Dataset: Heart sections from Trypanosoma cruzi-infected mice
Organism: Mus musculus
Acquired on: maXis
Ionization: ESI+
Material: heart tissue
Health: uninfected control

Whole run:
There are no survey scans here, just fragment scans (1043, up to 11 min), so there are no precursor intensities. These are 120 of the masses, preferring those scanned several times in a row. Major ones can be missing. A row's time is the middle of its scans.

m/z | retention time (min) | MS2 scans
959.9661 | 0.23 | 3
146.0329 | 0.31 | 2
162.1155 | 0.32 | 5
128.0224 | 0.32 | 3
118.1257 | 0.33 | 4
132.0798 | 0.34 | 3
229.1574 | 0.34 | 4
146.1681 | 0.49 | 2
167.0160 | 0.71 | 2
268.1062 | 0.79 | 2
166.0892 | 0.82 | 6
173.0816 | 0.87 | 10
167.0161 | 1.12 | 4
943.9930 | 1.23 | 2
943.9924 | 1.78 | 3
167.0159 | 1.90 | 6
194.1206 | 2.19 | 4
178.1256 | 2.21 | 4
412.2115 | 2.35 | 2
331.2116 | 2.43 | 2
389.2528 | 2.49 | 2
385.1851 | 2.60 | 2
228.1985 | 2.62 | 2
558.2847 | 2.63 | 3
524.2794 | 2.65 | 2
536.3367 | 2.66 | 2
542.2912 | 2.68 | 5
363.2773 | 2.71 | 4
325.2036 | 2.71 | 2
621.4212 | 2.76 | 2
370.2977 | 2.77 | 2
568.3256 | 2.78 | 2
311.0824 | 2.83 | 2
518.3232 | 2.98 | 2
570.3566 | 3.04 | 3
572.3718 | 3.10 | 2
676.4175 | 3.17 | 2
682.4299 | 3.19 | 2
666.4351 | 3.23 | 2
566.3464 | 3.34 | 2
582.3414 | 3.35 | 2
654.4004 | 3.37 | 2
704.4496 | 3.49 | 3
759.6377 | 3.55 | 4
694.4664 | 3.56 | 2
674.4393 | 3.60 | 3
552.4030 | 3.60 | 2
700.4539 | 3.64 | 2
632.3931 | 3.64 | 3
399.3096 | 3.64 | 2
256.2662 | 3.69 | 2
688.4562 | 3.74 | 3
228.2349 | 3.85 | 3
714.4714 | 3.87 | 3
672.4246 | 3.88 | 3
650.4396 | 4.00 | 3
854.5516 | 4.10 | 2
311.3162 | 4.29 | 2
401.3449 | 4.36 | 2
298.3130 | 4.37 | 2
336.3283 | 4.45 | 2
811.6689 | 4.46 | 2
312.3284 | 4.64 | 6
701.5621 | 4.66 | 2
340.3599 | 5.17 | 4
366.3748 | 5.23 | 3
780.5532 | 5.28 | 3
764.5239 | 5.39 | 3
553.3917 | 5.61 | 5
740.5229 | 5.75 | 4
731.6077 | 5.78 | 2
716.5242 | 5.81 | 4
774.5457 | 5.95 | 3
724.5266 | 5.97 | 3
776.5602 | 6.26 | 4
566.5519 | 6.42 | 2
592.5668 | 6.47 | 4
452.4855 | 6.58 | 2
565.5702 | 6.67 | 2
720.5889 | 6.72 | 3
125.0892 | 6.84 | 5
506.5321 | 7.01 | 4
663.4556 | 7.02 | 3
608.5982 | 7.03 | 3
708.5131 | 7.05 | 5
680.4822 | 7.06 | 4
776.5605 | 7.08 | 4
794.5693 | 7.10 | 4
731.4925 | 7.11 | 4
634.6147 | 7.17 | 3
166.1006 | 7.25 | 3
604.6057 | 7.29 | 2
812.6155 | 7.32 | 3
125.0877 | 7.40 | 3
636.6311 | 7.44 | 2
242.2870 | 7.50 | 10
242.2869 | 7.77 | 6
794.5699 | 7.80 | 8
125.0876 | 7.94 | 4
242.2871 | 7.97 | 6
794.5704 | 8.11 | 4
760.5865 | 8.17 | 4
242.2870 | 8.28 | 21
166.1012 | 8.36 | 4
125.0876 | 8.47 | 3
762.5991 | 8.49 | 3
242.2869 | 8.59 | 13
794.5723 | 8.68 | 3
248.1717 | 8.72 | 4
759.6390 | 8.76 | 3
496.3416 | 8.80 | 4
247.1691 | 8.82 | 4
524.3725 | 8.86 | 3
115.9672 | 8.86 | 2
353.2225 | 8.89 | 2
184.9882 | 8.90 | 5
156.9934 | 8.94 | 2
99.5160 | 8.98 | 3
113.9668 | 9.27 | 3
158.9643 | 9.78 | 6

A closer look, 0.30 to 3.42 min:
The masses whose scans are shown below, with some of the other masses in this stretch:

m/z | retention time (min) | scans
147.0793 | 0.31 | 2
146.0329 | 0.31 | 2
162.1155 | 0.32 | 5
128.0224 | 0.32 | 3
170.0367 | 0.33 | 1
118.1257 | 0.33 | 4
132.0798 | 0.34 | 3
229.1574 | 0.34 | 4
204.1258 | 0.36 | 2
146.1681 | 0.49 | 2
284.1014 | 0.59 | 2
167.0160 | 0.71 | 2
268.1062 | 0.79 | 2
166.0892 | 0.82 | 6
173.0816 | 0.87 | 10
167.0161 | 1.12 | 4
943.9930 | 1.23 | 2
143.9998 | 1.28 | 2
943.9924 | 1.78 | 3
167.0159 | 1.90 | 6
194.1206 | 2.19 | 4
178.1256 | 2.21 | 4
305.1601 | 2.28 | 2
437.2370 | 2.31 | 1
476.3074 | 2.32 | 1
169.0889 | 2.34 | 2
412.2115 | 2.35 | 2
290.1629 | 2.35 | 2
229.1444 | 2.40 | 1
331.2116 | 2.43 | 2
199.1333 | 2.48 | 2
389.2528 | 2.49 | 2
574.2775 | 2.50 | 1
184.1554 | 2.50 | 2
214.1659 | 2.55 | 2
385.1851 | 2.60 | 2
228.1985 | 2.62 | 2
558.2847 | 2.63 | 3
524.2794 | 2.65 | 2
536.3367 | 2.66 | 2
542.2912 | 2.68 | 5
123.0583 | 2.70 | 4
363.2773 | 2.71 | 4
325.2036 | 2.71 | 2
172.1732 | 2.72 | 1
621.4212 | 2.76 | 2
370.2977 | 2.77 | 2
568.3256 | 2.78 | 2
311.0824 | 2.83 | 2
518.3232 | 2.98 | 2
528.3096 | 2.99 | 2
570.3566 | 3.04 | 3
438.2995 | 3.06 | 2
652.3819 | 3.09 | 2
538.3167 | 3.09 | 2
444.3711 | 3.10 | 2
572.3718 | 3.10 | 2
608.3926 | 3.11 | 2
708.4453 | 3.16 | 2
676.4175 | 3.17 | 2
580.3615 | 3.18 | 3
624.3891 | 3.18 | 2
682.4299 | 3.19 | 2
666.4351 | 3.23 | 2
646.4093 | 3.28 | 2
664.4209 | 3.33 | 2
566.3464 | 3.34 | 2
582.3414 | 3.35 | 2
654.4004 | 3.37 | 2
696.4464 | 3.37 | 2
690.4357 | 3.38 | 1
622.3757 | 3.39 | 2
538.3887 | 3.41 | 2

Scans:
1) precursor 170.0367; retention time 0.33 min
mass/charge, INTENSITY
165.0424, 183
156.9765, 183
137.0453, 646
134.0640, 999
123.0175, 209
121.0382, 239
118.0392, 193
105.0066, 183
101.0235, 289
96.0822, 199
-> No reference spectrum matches. No confident formula.

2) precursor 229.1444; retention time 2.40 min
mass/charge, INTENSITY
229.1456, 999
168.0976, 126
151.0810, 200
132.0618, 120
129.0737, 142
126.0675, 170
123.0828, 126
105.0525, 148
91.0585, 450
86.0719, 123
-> Best ion formula, uncertain: C12H21O4+. The call may need more than this one scan. Much of the strong signal is not assigned to this ion.

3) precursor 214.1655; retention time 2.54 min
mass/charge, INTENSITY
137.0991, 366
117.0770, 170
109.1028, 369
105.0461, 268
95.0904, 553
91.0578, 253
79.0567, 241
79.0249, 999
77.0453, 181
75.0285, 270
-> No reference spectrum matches. No confident formula.

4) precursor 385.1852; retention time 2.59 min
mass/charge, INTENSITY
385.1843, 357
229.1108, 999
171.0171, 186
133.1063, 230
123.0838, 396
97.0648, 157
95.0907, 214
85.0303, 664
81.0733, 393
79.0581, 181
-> Best ion formula, uncertain: C17H30NaO8+. This ion alone may not settle the call. Much of the strong signal is not assigned to this ion.

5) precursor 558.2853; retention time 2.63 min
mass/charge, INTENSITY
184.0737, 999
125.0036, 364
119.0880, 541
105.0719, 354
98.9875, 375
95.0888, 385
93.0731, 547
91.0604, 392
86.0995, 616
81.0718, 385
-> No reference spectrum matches. No confident formula.

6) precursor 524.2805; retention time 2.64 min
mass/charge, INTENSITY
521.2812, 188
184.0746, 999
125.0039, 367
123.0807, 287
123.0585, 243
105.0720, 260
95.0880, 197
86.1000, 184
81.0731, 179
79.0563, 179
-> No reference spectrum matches. No confident formula.

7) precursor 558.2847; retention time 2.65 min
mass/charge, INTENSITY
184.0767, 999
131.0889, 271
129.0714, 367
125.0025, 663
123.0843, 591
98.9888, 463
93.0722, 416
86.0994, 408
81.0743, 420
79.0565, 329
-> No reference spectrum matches. No confident formula.

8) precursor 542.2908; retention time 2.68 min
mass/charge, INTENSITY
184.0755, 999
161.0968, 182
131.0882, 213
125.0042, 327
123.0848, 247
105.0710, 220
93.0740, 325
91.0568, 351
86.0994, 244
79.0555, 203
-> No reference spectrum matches. No confident formula. Low-mass fragments fit 105.0710 C8H9+, 79.0555 C6H7+.

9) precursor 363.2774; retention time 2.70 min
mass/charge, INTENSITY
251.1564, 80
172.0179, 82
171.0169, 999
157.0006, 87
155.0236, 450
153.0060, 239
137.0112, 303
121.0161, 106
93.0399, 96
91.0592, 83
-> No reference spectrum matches. No confident formula.

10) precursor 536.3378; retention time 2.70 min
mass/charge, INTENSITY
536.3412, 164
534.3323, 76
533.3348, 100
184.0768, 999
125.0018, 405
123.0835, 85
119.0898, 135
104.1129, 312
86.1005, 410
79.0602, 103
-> Best ion formula, uncertain: C26H51NO8P+. This ion alone may not settle the call.

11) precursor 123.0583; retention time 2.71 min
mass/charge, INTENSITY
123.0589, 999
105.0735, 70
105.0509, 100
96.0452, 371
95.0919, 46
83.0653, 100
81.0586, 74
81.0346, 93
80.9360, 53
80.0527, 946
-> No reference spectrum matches. No confident formula. Neutral losses: HNCO to 80.0527. Low-mass fragments fit 81.0346 C5H5O+.

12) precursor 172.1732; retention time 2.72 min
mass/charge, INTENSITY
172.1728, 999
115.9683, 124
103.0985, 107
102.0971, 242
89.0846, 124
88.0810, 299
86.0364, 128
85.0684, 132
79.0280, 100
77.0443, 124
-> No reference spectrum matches. No confident formula.

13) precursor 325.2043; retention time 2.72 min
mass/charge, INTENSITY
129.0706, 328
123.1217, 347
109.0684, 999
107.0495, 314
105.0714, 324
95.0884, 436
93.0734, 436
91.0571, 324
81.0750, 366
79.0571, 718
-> Best ion formula, uncertain: C18H29O5+. A better scan would help confirm this. Much of the strong signal is not assigned to this ion.

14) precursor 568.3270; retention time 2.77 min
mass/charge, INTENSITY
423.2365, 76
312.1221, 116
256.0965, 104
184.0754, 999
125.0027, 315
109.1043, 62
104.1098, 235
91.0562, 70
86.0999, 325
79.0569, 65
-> A weak lead: PC 18:1;O2, C26H50NO10P, [M+H]+.
Peaks:
- 423.2365 = C23H35O7+

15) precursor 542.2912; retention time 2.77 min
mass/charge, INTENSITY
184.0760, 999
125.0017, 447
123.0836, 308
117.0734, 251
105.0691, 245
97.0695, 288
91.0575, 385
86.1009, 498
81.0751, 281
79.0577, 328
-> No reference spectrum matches. No confident formula.

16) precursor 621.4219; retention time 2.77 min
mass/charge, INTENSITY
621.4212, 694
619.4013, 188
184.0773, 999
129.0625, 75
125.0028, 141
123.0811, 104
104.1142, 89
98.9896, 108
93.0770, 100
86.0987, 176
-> Best ion formula, uncertain: C31H62N2O8P+.
Peaks:
- 621.4212 = precursor
- 123.0811 = C8H11O+

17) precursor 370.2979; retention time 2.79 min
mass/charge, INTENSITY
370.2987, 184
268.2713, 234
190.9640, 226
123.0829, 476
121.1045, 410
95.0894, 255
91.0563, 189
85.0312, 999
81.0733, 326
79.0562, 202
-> Ion formula C21H40NO4+; adduct and structure open. A better scan would help confirm this. Much of the strong signal is not assigned to this ion.

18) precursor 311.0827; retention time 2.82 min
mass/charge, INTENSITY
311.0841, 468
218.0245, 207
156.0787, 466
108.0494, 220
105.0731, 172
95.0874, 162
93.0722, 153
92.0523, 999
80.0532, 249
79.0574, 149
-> [M+H]+ of C12H14N4O4S; best candidate, uncertain: Sulfadimethoxine, COc1cc(NS(=O)(=O)c2ccc(N)cc2)nc(OC)n1. Class: Benzene and substituted derivatives.
Chance of each structure for C12H14N4O4S [M+H]+:
- 0.56 Sulfadimethoxine, COc1cc(NS(=O)(=O)c2ccc(N)cc2)nc(OC)n1
- 0.06 sulphamoprine, COc1cc(OC)nc(NS(=O)(=O)c2ccc(N)cc2)n1
- 0.05 Sulfadoxine, COc1ncnc(NS(=O)(=O)c2ccc(N)cc2)c1OC
- 0.03 COc1cc(NS(=O)(=O)c2ccc(N)cc2)nc(CO)n1 (in silico)
- 0.30 not listed
Peaks:
- 311.0841 = precursor
- 218.0245 = C6H8N3O4S+ loss of C6H7N
- 92.0523 = C3H10NS+

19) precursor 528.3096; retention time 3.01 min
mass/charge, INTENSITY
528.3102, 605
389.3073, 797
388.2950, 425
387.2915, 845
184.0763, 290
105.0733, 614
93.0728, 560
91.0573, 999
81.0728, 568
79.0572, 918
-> Best ion formula, uncertain: C27H47NO7P+. A better scan would help confirm this. Much of the strong signal is not assigned to this ion.

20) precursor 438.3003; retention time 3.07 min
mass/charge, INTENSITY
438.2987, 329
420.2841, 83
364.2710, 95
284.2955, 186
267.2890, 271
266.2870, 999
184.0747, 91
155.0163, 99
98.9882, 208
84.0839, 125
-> Ion formula C21H45NO6P+; adduct and structure open. Much of the strong signal is not assigned to this ion.

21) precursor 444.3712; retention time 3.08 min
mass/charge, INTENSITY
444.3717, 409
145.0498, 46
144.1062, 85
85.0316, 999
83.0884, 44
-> Ion formula C25H50NO5+; adduct and structure open. A better scan would help confirm this. Much of the strong signal is not assigned to this ion.

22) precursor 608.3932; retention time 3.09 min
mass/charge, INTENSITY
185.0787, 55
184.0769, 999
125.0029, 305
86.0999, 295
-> A weak lead: PC 22:1;O, C30H58NO9P, [M+H]+.

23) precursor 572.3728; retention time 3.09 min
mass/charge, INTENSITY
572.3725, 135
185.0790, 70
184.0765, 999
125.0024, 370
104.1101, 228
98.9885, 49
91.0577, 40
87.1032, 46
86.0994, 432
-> Best ion formula, uncertain: C28H56NNaO7P+. This ion alone may not settle the call.

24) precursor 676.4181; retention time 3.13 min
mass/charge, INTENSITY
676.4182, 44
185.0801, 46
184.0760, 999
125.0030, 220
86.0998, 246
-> A weak lead: PC 26:3;O2, C34H62NO10P, [M+H]+.

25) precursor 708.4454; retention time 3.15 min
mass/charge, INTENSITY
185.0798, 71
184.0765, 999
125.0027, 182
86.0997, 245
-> Best ion formula, uncertain: C35H67NO11P+.

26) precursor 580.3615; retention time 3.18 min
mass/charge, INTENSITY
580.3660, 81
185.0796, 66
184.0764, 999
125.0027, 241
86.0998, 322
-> Likely formula C28H54NO9P ([M+H]+, ion C28H55NO9P+).

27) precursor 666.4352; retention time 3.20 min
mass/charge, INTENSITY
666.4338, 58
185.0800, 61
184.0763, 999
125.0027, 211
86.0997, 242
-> A weak lead: PC 25:1;O2, C33H64NO10P, [M+H]+.

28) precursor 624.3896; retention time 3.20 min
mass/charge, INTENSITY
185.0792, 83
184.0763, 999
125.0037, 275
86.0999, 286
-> A weak lead: PC 22:1;O2, C30H58NO10P, [M+H]+.

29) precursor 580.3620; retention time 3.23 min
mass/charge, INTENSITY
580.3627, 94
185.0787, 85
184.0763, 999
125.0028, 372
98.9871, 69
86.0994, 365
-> Likely formula C28H54NO9P ([M+H]+, ion C28H55NO9P+).

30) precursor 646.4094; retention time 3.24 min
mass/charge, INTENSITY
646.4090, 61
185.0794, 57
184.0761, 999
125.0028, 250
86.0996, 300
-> Best ion formula, uncertain: C33H61NO9P+.

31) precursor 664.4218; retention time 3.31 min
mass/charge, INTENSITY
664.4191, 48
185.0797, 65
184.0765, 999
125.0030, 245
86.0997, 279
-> Best ion formula, uncertain: C33H63NO10P+.

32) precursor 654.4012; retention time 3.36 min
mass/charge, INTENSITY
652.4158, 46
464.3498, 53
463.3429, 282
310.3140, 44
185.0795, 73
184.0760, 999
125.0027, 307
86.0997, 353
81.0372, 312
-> Best ion formula, uncertain: C31H61NO11P+. This ion alone may not settle the call.
Peaks:
- 464.3498 = C24H51NO5P+ loss of C7H10O6
- 463.3429 = C28H47O5+

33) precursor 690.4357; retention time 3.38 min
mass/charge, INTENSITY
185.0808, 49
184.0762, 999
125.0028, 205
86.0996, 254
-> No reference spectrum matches. Tentative formulas, best first: C35H65NO10P+, score 0.10.

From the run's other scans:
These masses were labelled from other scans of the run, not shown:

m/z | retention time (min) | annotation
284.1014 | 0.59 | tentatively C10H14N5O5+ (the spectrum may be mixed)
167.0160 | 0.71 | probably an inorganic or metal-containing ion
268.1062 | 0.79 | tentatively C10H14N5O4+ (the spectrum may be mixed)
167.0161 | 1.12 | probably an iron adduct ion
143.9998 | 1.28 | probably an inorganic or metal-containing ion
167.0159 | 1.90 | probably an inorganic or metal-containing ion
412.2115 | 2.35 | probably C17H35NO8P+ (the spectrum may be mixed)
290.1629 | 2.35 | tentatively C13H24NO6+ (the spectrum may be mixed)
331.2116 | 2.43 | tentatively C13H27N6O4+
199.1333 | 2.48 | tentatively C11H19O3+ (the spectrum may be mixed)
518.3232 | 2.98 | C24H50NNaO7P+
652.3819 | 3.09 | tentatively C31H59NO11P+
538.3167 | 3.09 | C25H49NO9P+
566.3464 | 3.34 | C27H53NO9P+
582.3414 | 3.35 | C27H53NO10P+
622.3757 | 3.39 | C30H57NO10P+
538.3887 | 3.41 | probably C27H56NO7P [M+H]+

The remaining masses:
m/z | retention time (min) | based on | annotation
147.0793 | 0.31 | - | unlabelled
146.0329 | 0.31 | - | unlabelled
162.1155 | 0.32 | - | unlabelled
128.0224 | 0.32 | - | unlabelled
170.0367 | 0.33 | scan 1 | unlabelled
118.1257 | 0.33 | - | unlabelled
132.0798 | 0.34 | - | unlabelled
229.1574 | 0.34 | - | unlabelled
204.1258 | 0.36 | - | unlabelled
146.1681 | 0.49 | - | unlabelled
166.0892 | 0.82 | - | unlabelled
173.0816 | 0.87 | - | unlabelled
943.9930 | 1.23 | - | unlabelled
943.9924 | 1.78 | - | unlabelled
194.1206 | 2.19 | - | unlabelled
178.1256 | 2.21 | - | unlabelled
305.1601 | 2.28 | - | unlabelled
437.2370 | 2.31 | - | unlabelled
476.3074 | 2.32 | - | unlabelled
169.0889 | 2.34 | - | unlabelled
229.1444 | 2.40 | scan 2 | tentatively C12H21O4+ (the spectrum may be mixed)
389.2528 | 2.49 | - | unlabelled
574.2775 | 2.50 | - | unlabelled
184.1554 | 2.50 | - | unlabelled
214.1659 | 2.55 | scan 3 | unlabelled
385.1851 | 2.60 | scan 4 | tentatively C17H30NaO8+ (the spectrum may be mixed)
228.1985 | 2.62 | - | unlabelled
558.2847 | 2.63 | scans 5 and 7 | unlabelled
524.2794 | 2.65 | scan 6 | unlabelled
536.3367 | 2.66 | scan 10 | tentatively C26H51NO8P+
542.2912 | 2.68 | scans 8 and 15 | unlabelled
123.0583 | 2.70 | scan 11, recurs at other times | unlabelled (perhaps background, or a peak's tail)
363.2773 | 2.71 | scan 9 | unlabelled
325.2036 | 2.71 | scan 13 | tentatively C18H29O5+ (the spectrum may be mixed)
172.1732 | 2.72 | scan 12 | unlabelled
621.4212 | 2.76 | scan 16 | tentatively C31H62N2O8P+
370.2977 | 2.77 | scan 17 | probably C21H40NO4+ (the spectrum may be mixed)
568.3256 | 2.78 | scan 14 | tentatively PC 18:1;O2, C26H50NO10P [M+H]+
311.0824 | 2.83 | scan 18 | tentatively Sulfadimethoxine, C12H14N4O4S [M+H]+, often an added standard
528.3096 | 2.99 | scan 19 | tentatively C27H47NO7P+ (the spectrum may be mixed)
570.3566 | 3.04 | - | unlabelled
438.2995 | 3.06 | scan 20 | probably C21H45NO6P+ (the spectrum may be mixed)
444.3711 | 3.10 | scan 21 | probably C25H50NO5+ (the spectrum may be mixed)
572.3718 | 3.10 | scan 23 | tentatively C28H56NNaO7P+
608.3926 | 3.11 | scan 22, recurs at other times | tentatively PC 22:1;O, C30H58NO9P [M+H]+ (perhaps background, or a peak's tail)
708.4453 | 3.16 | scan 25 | tentatively C35H67NO11P+
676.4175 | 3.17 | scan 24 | tentatively PC 26:3;O2, C34H62NO10P [M+H]+
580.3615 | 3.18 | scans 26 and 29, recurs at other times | probably C28H54NO9P [M+H]+ (perhaps background, or a peak's tail)
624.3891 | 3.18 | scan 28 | tentatively PC 22:1;O2, C30H58NO10P [M+H]+
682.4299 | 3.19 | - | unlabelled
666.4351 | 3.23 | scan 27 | tentatively PC 25:1;O2, C33H64NO10P [M+H]+
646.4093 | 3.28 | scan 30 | tentatively C33H61NO9P+
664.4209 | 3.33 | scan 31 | tentatively C33H63NO10P+
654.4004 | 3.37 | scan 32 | tentatively C31H61NO11P+
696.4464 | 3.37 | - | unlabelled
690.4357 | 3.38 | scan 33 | unlabelled